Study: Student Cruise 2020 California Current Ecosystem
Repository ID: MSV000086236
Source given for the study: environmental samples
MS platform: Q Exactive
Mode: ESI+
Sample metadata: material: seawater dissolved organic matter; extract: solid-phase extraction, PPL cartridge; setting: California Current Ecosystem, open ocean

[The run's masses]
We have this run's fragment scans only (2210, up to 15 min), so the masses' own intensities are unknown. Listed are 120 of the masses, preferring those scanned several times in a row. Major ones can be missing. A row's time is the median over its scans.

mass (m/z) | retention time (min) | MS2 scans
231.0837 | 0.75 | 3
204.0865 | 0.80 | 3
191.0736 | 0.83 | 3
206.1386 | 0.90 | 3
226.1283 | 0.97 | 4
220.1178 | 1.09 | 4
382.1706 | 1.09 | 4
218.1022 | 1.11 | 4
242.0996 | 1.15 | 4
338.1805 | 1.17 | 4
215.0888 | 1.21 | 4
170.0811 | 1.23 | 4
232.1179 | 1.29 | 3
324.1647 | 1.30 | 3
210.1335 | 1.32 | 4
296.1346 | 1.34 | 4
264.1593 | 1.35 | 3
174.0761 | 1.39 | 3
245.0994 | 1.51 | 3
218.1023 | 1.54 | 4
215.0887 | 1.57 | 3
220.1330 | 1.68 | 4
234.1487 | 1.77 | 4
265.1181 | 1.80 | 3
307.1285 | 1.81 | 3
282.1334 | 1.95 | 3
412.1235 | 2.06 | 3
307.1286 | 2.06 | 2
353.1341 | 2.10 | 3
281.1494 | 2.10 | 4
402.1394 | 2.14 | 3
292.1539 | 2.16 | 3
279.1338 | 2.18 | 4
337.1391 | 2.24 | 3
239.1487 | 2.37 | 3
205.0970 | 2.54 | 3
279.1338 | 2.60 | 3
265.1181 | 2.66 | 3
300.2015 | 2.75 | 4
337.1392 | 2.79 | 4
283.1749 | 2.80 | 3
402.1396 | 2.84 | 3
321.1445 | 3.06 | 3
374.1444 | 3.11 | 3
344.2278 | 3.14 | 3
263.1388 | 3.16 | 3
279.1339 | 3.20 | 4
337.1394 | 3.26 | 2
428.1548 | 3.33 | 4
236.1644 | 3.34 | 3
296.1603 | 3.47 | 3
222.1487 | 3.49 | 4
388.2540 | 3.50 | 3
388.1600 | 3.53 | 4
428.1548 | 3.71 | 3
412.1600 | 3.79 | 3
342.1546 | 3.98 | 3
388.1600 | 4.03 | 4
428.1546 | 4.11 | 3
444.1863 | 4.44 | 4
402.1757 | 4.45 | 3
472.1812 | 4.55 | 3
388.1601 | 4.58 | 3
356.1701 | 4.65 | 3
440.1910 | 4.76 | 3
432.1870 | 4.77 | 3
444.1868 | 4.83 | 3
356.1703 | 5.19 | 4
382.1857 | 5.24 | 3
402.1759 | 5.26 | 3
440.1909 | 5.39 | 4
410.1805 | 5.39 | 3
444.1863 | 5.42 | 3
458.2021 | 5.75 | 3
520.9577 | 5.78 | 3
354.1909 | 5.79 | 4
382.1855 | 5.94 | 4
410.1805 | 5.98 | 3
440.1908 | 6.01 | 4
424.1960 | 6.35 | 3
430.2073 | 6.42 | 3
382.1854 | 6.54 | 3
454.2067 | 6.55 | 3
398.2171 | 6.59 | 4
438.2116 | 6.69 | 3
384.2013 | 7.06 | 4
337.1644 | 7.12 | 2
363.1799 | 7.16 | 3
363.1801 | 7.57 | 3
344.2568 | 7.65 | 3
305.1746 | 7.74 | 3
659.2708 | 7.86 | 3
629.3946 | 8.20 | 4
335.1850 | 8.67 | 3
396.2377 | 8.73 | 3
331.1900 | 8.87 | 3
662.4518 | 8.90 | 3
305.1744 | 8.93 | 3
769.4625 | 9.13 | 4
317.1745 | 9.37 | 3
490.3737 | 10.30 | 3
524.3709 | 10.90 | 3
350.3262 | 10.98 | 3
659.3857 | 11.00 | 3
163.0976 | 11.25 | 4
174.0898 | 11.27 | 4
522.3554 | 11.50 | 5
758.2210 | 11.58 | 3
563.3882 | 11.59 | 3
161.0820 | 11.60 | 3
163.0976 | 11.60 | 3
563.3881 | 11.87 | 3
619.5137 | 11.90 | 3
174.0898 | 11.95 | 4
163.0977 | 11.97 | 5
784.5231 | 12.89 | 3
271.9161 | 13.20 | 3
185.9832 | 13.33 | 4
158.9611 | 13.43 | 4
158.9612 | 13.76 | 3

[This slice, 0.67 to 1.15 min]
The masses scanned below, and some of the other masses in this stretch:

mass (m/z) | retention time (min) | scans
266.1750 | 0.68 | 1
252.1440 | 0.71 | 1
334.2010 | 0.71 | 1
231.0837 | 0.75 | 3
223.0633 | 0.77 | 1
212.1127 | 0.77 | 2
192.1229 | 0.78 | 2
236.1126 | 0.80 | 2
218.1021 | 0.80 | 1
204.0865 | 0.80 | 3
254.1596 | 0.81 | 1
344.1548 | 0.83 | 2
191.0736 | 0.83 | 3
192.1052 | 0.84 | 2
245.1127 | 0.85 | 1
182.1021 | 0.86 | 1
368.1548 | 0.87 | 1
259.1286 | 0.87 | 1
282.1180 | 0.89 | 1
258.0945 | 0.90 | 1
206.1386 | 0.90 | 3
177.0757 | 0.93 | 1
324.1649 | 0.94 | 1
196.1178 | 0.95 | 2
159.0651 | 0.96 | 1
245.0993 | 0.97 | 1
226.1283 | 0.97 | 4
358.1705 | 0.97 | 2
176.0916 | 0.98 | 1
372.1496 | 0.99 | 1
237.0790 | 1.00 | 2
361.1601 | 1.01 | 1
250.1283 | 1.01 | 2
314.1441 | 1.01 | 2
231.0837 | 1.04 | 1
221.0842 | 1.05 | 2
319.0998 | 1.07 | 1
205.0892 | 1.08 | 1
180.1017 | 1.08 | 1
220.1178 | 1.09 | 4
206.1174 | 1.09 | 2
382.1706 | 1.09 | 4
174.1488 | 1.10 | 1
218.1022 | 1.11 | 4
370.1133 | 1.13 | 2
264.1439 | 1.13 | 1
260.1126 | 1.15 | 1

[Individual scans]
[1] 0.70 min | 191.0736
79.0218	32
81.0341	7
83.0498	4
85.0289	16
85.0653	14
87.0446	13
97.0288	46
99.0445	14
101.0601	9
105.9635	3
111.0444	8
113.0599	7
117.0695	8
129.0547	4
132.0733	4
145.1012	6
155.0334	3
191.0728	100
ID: Level 4: C8H15O3S+.
Peak assignments:
79.0218 = C2H7OS+
81.0341 = C5H5O+
83.0498 = C5H7O+
85.0289 = C4H5O2+
85.0653 = C5H9O+
87.0446 = C4H7O2+
97.0288 = C5H5O2+
99.0445 = C5H7O2+ (loss of C3H8OS)
101.0601 = C5H9O2+ (loss of C3H6OS)
111.0444 = C6H7O2+
113.0599 = C6H9O2+ (loss of C2H6OS)
129.0547 = C6H9O3+ (loss of C2H6S)
191.0728 = precursor

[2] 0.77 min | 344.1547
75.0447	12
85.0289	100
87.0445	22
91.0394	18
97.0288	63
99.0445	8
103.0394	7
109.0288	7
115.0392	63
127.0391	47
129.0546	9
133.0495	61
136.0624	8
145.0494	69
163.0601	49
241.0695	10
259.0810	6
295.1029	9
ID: C12H26NO10+; most likely C12H22O10 as [M+NH4]+. No structure assigned. (p = 0.99). Likely class: Organooxygen compounds.
Peak assignments:
75.0447 = C3H7O2+
85.0289 = C4H5O2+
87.0445 = C4H7O2+
91.0394 = C3H7O3+
97.0288 = C5H5O2+
99.0445 = C5H7O2+
103.0394 = C4H7O3+
109.0288 = C6H5O2+
115.0392 = C5H7O3+
127.0391 = C6H7O3+
129.0546 = C6H9O3+
133.0495 = C5H9O4+
145.0494 = C6H9O4+
163.0601 = C6H11O5+
259.0810 = C11H15O7+
295.1029 = C11H19O9+

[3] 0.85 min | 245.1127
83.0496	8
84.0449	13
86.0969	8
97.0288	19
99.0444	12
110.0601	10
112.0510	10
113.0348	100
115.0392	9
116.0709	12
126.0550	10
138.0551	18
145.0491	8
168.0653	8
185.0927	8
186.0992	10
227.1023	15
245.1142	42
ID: The ion is C10H17N2O5+. A better scan would help confirm this. (p = 0.94).
Peak assignments:
83.0496 = C5H7O+
84.0449 = C4H6NO+
86.0969 = C5H12N+
97.0288 = C5H5O2+
99.0444 = C5H7O2+
110.0601 = C6H8NO+
113.0348 = C4H5N2O2+
116.0709 = C5H10NO2+
126.0550 = C6H8NO2+
138.0551 = C7H8NO2+
145.0491 = C6H9O4+
168.0653 = C8H10NO3+ (loss of C2H7NO2)
185.0927 = C8H13N2O3+ (loss of C2H4O2)
227.1023 = C10H15N2O4+ (loss of H2O)
245.1142 = precursor

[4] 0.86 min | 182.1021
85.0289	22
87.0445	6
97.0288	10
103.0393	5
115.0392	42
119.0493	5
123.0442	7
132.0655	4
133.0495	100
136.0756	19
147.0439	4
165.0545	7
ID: C6H16NO5+; most likely C6H12O5 as [M+NH4]+. No structure assigned. (p = 0.97). Likely class: Organooxygen compounds.
Peak assignments:
85.0289 = C4H5O2+
87.0445 = C4H7O2+
97.0288 = C5H5O2+
103.0393 = C4H7O3+
115.0392 = C5H7O3+
133.0495 = C5H9O4+
Candidates for C6H12O5 [M+NH4]+, with the chance of each:
Methyl alpha-arabinofuranoside, COC1OC(CO)C(O)C1O (0.23)
COC1OCC(O)C(O)C1O (0.21)
2-(hydroxymethyl)-2-methoxyoxolane-3,4-diol, COC1(CO)OCC(O)C1O (0.03)
4-(hydroxymethyl)-2-methoxyoxolane-3,4-diol, COC1OCC(O)(CO)C1O (in silico) (0.03)
none of these (0.50)

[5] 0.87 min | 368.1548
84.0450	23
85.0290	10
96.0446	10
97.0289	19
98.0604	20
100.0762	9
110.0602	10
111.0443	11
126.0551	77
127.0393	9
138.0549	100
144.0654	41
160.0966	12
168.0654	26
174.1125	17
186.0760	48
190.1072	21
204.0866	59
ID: C14H26NO10+; most likely C14H25NO10 as [M+H]+. No structure assigned. (p = 0.95).
Peak assignments:
84.0450 = C4H6NO+
85.0290 = C4H5O2+
96.0446 = C5H6NO+
97.0289 = C5H5O2+
98.0604 = C5H8NO+
100.0762 = C5H10NO+
110.0602 = C6H8NO+
111.0443 = C6H7O2+
126.0551 = C6H8NO2+
127.0393 = C6H7O3+
138.0549 = C7H8NO2+
144.0654 = C6H10NO3+
160.0966 = C7H14NO3+
168.0654 = C8H10NO3+
174.1125 = C8H16NO3+
186.0760 = C8H12NO4+
190.1072 = C8H16NO4+
204.0866 = C8H14NO5+

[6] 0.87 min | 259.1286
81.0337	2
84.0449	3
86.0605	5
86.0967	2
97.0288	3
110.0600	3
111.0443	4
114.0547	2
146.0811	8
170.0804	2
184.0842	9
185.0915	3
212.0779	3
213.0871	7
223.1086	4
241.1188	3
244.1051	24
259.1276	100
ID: Precursor loses H2O to 241.1188, 2 H2O to 223.1086, C2H6O to 213.0871. Low-mass fragments fit 146.0811 C6H12NO3+, 111.0443 C6H7O2+, 110.0600 C6H8NO+, 97.0288 C5H5O2+, 86.0967 C5H12N+, 86.0605 C4H8NO+, 84.0449 C4H6NO+, 81.0337 C5H5O+. No formula scored well. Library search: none.

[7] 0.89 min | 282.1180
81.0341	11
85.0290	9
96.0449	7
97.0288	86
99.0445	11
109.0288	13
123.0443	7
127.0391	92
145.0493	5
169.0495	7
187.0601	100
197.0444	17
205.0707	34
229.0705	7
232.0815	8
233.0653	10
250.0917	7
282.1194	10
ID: C10H20NO8+; most likely C10H16O8 as [M+NH4]+. No structure assigned. (p = 0.99).
Peak assignments:
81.0341 = C5H5O+
85.0290 = C4H5O2+
97.0288 = C5H5O2+
99.0445 = C5H7O2+
109.0288 = C6H5O2+
123.0443 = C7H7O2+
127.0391 = C6H7O3+
145.0493 = C6H9O4+
169.0495 = C8H9O4+
187.0601 = C8H11O5+
197.0444 = C9H9O5+
205.0707 = C8H13O6+ (loss of C2H7NO2)
229.0705 = C10H13O6+ (loss of 2 H2O + NH3)
232.0815 = C9H14NO6+
233.0653 = C9H13O7+
282.1194 = precursor

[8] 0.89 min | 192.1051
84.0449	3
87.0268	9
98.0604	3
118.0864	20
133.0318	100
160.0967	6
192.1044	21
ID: Tentative composition C8H18NO2S+. (p = 0.85).
Peak assignments:
87.0268 = C4H7S+
118.0864 = C5H12NO2+ (loss of C3H6S)
133.0318 = C5H9O2S+ (loss of C3H9N)
192.1044 = precursor

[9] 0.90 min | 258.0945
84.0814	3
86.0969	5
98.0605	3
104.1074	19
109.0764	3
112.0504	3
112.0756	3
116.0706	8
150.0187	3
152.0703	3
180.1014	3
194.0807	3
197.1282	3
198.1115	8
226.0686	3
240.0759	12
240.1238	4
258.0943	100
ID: [M+Na]+ of C9H17NO6; probably Methyl 2-acetamido-2-deoxy-glucopyranoside, COC1OC(CO)C(O)C(O)C1NC(C)=O or a near isomer. (p = 0.72). Likely class: Organooxygen compounds. Another ion of the same compound would help confirm this.
Peak assignments:
84.0814 = C5H10N+
86.0969 = C5H12N+
98.0605 = C5H8NO+
104.1074 = C5H14NO+
112.0756 = C6H10NO+
116.0706 = C5H10NO2+
152.0703 = C8H10NO2+
226.0686 = C8H13NNaO5+ (loss of CH4O)
258.0943 = precursor

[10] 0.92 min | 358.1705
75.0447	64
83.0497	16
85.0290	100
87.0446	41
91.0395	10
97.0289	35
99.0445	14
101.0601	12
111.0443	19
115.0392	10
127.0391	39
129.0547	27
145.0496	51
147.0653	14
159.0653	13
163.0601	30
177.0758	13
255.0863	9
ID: C13H28NO10+; most likely C13H24O10 as [M+NH4]+. No structure assigned. (p = 1.00). Likely class: Organooxygen compounds.
Peak assignments:
75.0447 = C3H7O2+
83.0497 = C5H7O+
85.0290 = C4H5O2+
87.0446 = C4H7O2+
91.0395 = C3H7O3+
97.0289 = C5H5O2+
99.0445 = C5H7O2+
101.0601 = C5H9O2+
111.0443 = C6H7O2+
115.0392 = C5H7O3+
127.0391 = C6H7O3+
129.0547 = C6H9O3+
145.0496 = C6H9O4+
147.0653 = C6H11O4+
159.0653 = C7H11O4+
163.0601 = C6H11O5+
177.0758 = C7H13O5+
255.0863 = C12H15O6+

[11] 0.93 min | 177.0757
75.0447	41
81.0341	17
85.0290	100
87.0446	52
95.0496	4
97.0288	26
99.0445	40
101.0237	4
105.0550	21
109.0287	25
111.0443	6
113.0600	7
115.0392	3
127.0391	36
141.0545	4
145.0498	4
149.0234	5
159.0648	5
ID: The ion is C7H13O5+. Possibly formed in the source. (p = 1.00).
Peak assignments:
75.0447 = C3H7O2+
81.0341 = C5H5O+
85.0290 = C4H5O2+ (loss of C3H8O3)
87.0446 = C4H7O2+ (loss of C3H6O3)
95.0496 = C6H7O+
97.0288 = C5H5O2+
99.0445 = C5H7O2+ (loss of C2H6O3)
101.0237 = C4H5O3+ (loss of C3H8O2)
105.0550 = C4H9O3+ (loss of C3H4O2)
109.0287 = C6H5O2+
111.0443 = C6H7O2+
113.0600 = C6H9O2+ (loss of CH2O2 + H2O)
127.0391 = C6H7O3+
141.0545 = C7H9O3+ (loss of 2 H2O)
159.0648 = C7H11O4+ (loss of H2O)

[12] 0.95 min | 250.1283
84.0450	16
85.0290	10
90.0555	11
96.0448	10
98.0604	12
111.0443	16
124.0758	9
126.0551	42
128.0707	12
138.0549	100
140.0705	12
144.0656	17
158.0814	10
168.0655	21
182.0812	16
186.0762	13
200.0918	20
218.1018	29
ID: [M+H]+ of C10H19NO6; a weak lead is COC1OC(CO)C(OC)C(O)C1NC(C)=O or something close to it. (p = 0.50). Likely class: Organooxygen compounds.
Peak assignments:
84.0450 = C4H6NO+
85.0290 = C4H5O2+
90.0555 = C3H8NO2+
96.0448 = C5H6NO+
98.0604 = C5H8NO+
111.0443 = C6H7O2+
124.0758 = C7H10NO+
126.0551 = C6H8NO2+
128.0707 = C6H10NO2+
138.0549 = C7H8NO2+
140.0705 = C7H10NO2+
144.0656 = C6H10NO3+
158.0814 = C7H12NO3+ (loss of C3H8O3)
168.0655 = C8H10NO3+
182.0812 = C9H12NO3+
186.0762 = C8H12NO4+
200.0918 = C9H14NO4+

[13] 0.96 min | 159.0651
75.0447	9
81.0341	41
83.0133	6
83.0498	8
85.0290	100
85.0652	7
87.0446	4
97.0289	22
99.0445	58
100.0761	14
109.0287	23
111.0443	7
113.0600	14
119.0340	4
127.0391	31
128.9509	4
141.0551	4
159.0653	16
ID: The ion is C7H11O4+. Possibly formed in the source. (p = 1.00).
Peak assignments:
75.0447 = C3H7O2+ (loss of C4H4O2)
81.0341 = C5H5O+ (loss of C2H6O3)
83.0133 = C4H3O2+ (loss of C3H8O2)
83.0498 = C5H7O+ (loss of C2H4O3)
85.0290 = C4H5O2+ (loss of C3H6O2)
85.0652 = C5H9O+ (loss of C2H2O3)
87.0446 = C4H7O2+ (loss of C3H4O2)
97.0289 = C5H5O2+ (loss of C2H6O2)
99.0445 = C5H7O2+ (loss of C2H4O2)
109.0287 = C6H5O2+
111.0443 = C6H7O2+ (loss of CH4O2)
113.0600 = C6H9O2+ (loss of CH2O2)
127.0391 = C6H7O3+ (loss of CH4O)
159.0653 = precursor

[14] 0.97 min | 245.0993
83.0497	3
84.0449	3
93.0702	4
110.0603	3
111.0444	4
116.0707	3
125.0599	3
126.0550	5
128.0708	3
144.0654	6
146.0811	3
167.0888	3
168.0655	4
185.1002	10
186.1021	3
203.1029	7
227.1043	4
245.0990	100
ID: Low-mass fragments fit 128.0708 C6H10NO2+, 126.0550 C6H8NO2+, 116.0707 C5H10NO2+, 110.0603 C6H8NO+, 93.0702 C7H9+, 83.0497 C5H7O+. No formula scored well. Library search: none.

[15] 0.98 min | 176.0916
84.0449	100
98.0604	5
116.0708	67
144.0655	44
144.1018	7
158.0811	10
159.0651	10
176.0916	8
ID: [M+H]+ of C7H13NO4; best candidate, uncertain: dimethyl 2-aminopentanedioate, COC(=O)CCC(N)C(=O)OC. (p = 0.70).
Peak assignments:
84.0449 = C4H6NO+ (loss of C3H8O3)
98.0604 = C5H8NO+ (loss of C2H6O3)
116.0708 = C5H10NO2+ (loss of C2H4O2)
144.0655 = C6H10NO3+ (loss of CH4O)
158.0811 = C7H12NO3+ (loss of H2O)
159.0651 = C7H11O4+ (loss of NH3)
176.0916 = precursor
Candidates for C7H13NO4 [M+H]+, with the chance of each:
dimethyl 2-aminopentanedioate, COC(=O)CCC(N)C(=O)OC (0.70)
none of these (0.30)

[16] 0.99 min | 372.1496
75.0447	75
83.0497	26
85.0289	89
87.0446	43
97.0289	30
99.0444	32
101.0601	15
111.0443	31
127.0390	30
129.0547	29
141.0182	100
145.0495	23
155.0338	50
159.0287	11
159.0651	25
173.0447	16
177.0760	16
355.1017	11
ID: [M+NH4]+ of C13H22O11; a weak lead is COC1OC(C(=O)O)C(OC2OC(C)C(O)C(O)C2O)C(O)C1O or something close to it. (p = 0.51).
Peak assignments:
75.0447 = C3H7O2+
83.0497 = C5H7O+
85.0289 = C4H5O2+
87.0446 = C4H7O2+
97.0289 = C5H5O2+
99.0444 = C5H7O2+
101.0601 = C5H9O2+
111.0443 = C6H7O2+
127.0390 = C6H7O3+
129.0547 = C6H9O3+
141.0182 = C6H5O4+
145.0495 = C6H9O4+
155.0338 = C7H7O4+
159.0287 = C6H7O5+
159.0651 = C7H11O4+
173.0447 = C7H9O5+
177.0760 = C7H13O5+

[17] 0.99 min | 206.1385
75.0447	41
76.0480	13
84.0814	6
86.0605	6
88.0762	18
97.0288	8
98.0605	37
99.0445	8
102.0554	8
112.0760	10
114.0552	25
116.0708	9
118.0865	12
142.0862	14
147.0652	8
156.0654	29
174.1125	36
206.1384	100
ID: The ion is C9H20NO4+. (p = 0.91).
Peak assignments:
75.0447 = C3H7O2+
84.0814 = C5H10N+
86.0605 = C4H8NO+
88.0762 = C4H10NO+
97.0288 = C5H5O2+
98.0605 = C5H8NO+
99.0445 = C5H7O2+
102.0554 = C4H8NO2+
112.0760 = C6H10NO+
116.0708 = C5H10NO2+ (loss of C4H10O2)
118.0865 = C5H12NO2+ (loss of C4H8O2)
142.0862 = C7H12NO2+
147.0652 = C6H11O4+ (loss of C3H9N)
174.1125 = C8H16NO3+ (loss of CH4O)
206.1384 = precursor

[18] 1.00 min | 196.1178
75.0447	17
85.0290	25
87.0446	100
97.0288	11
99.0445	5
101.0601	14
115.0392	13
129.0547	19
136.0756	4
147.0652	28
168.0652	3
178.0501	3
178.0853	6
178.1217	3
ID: The ion is C7H18NO5+. (p = 1.00). Likely class: Organooxygen compounds.
Peak assignments:
75.0447 = C3H7O2+
85.0290 = C4H5O2+
87.0446 = C4H7O2+
97.0288 = C5H5O2+
99.0445 = C5H7O2+
101.0601 = C5H9O2+
115.0392 = C5H7O3+
129.0547 = C6H9O3+
147.0652 = C6H11O4+

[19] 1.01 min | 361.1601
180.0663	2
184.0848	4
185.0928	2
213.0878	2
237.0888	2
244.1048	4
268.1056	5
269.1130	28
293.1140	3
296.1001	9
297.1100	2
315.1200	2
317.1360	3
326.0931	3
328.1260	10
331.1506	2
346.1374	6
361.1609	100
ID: C15H25N2O8+; most likely C15H24N2O8 as [M+H]+. No structure assigned. (p = 0.93). Likely class: Carboxylic acids and derivatives.
Peak assignments:
180.0663 = C9H10NO3+
184.0848 = C8H12N2O3+•
185.0928 = C8H13N2O3+
213.0878 = C9H13N2O4+
268.1056 = C12H16N2O5+•
269.1130 = C12H17N2O5+ (loss of C3H8O3)
293.1140 = C14H17N2O5+
315.1200 = C13H19N2O7+ (loss of C2H6O)
317.1360 = C13H21N2O7+ (loss of C2H4O)
331.1506 = C14H23N2O7+ (loss of CH2O)
346.1374 = C14H22N2O8+•
361.1609 = precursor

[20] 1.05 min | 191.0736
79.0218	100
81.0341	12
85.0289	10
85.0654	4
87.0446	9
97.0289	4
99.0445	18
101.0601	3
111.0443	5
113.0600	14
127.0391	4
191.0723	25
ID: Formula candidates: C8H15O3S+, score 0.87. Under C8H15O3S+: assigned product ions: 113.0600 C6H9O2+, 111.0443 C6H7O2+, 99.0445 C5H7O2+, 97.0289 C5H5O2+, 87.0446 C4H7O2+, 85.0289 C4H5O2+, 81.0341 C5H5O+, 79.0218 C2H7OS+. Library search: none.

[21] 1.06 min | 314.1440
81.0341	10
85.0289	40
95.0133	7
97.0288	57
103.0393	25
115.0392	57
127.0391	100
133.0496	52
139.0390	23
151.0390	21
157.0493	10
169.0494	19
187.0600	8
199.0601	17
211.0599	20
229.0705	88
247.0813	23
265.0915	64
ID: [M+NH4]+ of C11H20O9; a weak lead is COC(=O)C1(OC)CC(O)C(O)C(C(O)C(O)CO)O1 or something close to it. (p = 0.50). Likely class: Organooxygen compounds.
Peak assignments:
81.0341 = C5H5O+
85.0289 = C4H5O2+
95.0133 = C5H3O2+
97.0288 = C5H5O2+
103.0393 = C4H7O3+
115.0392 = C5H7O3+
127.0391 = C6H7O3+
133.0496 = C5H9O4+
139.0390 = C7H7O3+
151.0390 = C8H7O3+
157.0493 = C7H9O4+
169.0494 = C8H9O4+
187.0600 = C8H11O5+
199.0601 = C9H11O5+
211.0599 = C10H11O5+
229.0705 = C10H13O6+
247.0813 = C10H15O7+
Candidates for C11H20O9 [M+NH4]+, with the chance of each:
COC(=O)C1(OC)CC(O)C(O)C(C(O)C(O)CO)O1 (0.20)
none of these (0.80)

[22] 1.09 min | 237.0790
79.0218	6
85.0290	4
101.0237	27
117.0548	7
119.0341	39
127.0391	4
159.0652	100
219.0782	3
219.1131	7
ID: Formula candidates: C9H17O5S+, score 0.85. If right, neutral C9H16O5S, [M+H]+. Under C9H17O5S+: assigned product ions: 159.0652 C7H11O4+, 127.0391 C6H7O3+, 119.0341 C4H7O4+, 117.0548 C5H9O3+, 101.0237 C4H5O3+, 79.0218 C2H7OS+. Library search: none.

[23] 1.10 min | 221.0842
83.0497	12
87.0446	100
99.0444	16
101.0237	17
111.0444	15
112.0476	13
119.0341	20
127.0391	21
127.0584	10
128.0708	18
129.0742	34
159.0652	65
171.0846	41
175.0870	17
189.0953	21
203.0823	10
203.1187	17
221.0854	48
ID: The ion is C9H17O4S+. (p = 0.94).
Peak assignments:
83.0497 = C5H7O+
87.0446 = C4H7O2+
99.0444 = C5H7O2+
101.0237 = C4H5O3+
111.0444 = C6H7O2+
119.0341 = C4H7O4+
127.0391 = C6H7O3+
127.0584 = C7H11S+ (loss of C2H6O4)
129.0742 = C7H13S+ (loss of C2H4O4)
159.0652 = C7H11O4+ (loss of C2H6S)
221.0854 = precursor

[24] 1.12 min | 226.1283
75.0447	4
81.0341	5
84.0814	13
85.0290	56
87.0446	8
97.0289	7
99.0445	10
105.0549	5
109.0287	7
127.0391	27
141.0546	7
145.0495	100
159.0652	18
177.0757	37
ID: C8H20NO6+; most likely C8H16O6 as [M+NH4]+. No structure assigned. (p = 0.98). Likely class: Organooxygen compounds.
Peak assignments:
81.0341 = C5H5O+
85.0290 = C4H5O2+
87.0446 = C4H7O2+
97.0289 = C5H5O2+
99.0445 = C5H7O2+
105.0549 = C4H9O3+
109.0287 = C6H5O2+
127.0391 = C6H7O3+
141.0546 = C7H9O3+
145.0495 = C6H9O4+
159.0652 = C7H11O4+
177.0757 = C7H13O5+

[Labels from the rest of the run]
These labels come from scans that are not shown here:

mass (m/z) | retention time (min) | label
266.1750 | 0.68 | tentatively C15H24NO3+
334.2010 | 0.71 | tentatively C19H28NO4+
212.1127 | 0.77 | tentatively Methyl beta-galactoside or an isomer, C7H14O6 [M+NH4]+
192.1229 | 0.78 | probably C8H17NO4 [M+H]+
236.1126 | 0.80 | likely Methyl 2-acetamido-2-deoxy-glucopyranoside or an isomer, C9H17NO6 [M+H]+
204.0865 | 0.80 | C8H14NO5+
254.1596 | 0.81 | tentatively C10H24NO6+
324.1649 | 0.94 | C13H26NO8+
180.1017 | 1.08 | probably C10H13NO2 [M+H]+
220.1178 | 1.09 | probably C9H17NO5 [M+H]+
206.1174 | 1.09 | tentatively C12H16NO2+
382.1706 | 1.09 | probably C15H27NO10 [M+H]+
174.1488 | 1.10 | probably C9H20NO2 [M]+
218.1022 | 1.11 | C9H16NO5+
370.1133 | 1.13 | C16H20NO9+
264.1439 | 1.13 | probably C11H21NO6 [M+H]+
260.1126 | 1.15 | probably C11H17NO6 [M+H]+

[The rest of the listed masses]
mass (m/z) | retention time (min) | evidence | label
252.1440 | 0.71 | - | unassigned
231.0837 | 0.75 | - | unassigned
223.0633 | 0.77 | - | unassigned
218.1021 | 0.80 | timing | probably [M+H-H2O]+ of the molecule that gives 236.1126 (likely Methyl 2-acetamido-2-deoxy-glucopyranoside or an isomer)
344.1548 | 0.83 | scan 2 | probably C12H22O10 [M+NH4]+
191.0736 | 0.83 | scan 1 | C8H15O3S+
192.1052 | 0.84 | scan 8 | tentatively C8H18NO2S+
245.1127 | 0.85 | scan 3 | probably C10H17N2O5+
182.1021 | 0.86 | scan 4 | probably C6H12O5 [M+NH4]+
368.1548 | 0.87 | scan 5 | probably C14H25NO10 [M+H]+
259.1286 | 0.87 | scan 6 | unassigned
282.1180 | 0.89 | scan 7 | probably C10H16O8 [M+NH4]+
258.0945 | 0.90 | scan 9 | likely Methyl 2-acetamido-2-deoxy-glucopyranoside or an isomer, C9H17NO6 [M+Na]+
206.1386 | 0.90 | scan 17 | C9H20NO4+
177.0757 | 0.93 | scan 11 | C7H13O5+
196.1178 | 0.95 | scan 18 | C7H18NO5+
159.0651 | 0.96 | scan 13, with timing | probably [M+H-NH3]+ of the molecule that gives 176.0916 (tentatively dimethyl 2-aminopentanedioate)
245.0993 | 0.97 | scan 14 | unassigned
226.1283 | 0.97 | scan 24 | probably C8H16O6 [M+NH4]+
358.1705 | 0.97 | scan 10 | probably C13H24O10 [M+NH4]+
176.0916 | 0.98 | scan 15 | tentatively dimethyl 2-aminopentanedioate, C7H13NO4 [M+H]+
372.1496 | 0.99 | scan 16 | tentatively COC1OC(C(=O)O)C(OC2OC(C)C(O)C(O)C2O)C(O)C1O or an isomer, C13H22O11 [M+NH4]+
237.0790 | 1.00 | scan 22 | unassigned
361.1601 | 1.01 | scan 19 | probably C15H24N2O8 [M+H]+
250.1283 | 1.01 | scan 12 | tentatively COC1OC(CO)C(OC)C(O)C1NC(C)=O or an isomer, C10H19NO6 [M+H]+
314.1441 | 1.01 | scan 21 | tentatively COC(=O)C1(OC)CC(O)C(O)C(C(O)C(O)CO)O1 or an isomer, C11H20O9 [M+NH4]+
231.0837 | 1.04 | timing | probably [M+Na]+ of the molecule that gives 226.1283 (C8H16O6)
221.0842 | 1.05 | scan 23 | C9H17O4S+
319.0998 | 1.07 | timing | probably [M+Na]+ of the molecule that gives 314.1441 (tentatively COC(=O)C1(OC)CC(O)C(O)C(C(O)C(O)CO)O1 or an isomer)
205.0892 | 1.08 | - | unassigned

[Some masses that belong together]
- At 0.80 min, 2 masses probably come from one molecule, likely Methyl 2-acetamido-2-deoxy-glucopyranoside or an isomer (C9H17NO6): 236.1126 [M+H]+ and 218.1021 [M+H-H2O]+.
- At 0.97 min, 2 masses probably come from one molecule, C8H16O6: 226.1283 [M+NH4]+ and 231.0837 [M+Na]+.
- At 0.98 min, 2 masses probably come from one molecule, tentatively dimethyl 2-aminopentanedioate (C7H13NO4): 176.0916 [M+H]+ and 159.0651 [M+H-NH3]+.
- At 1.01 min, 2 masses probably come from one molecule, tentatively COC(=O)C1(OC)CC(O)C(O)C(C(O)C(O)CO)O1 or an isomer (C11H20O9): 314.1441 [M+NH4]+ and 319.0998 [M+Na]+.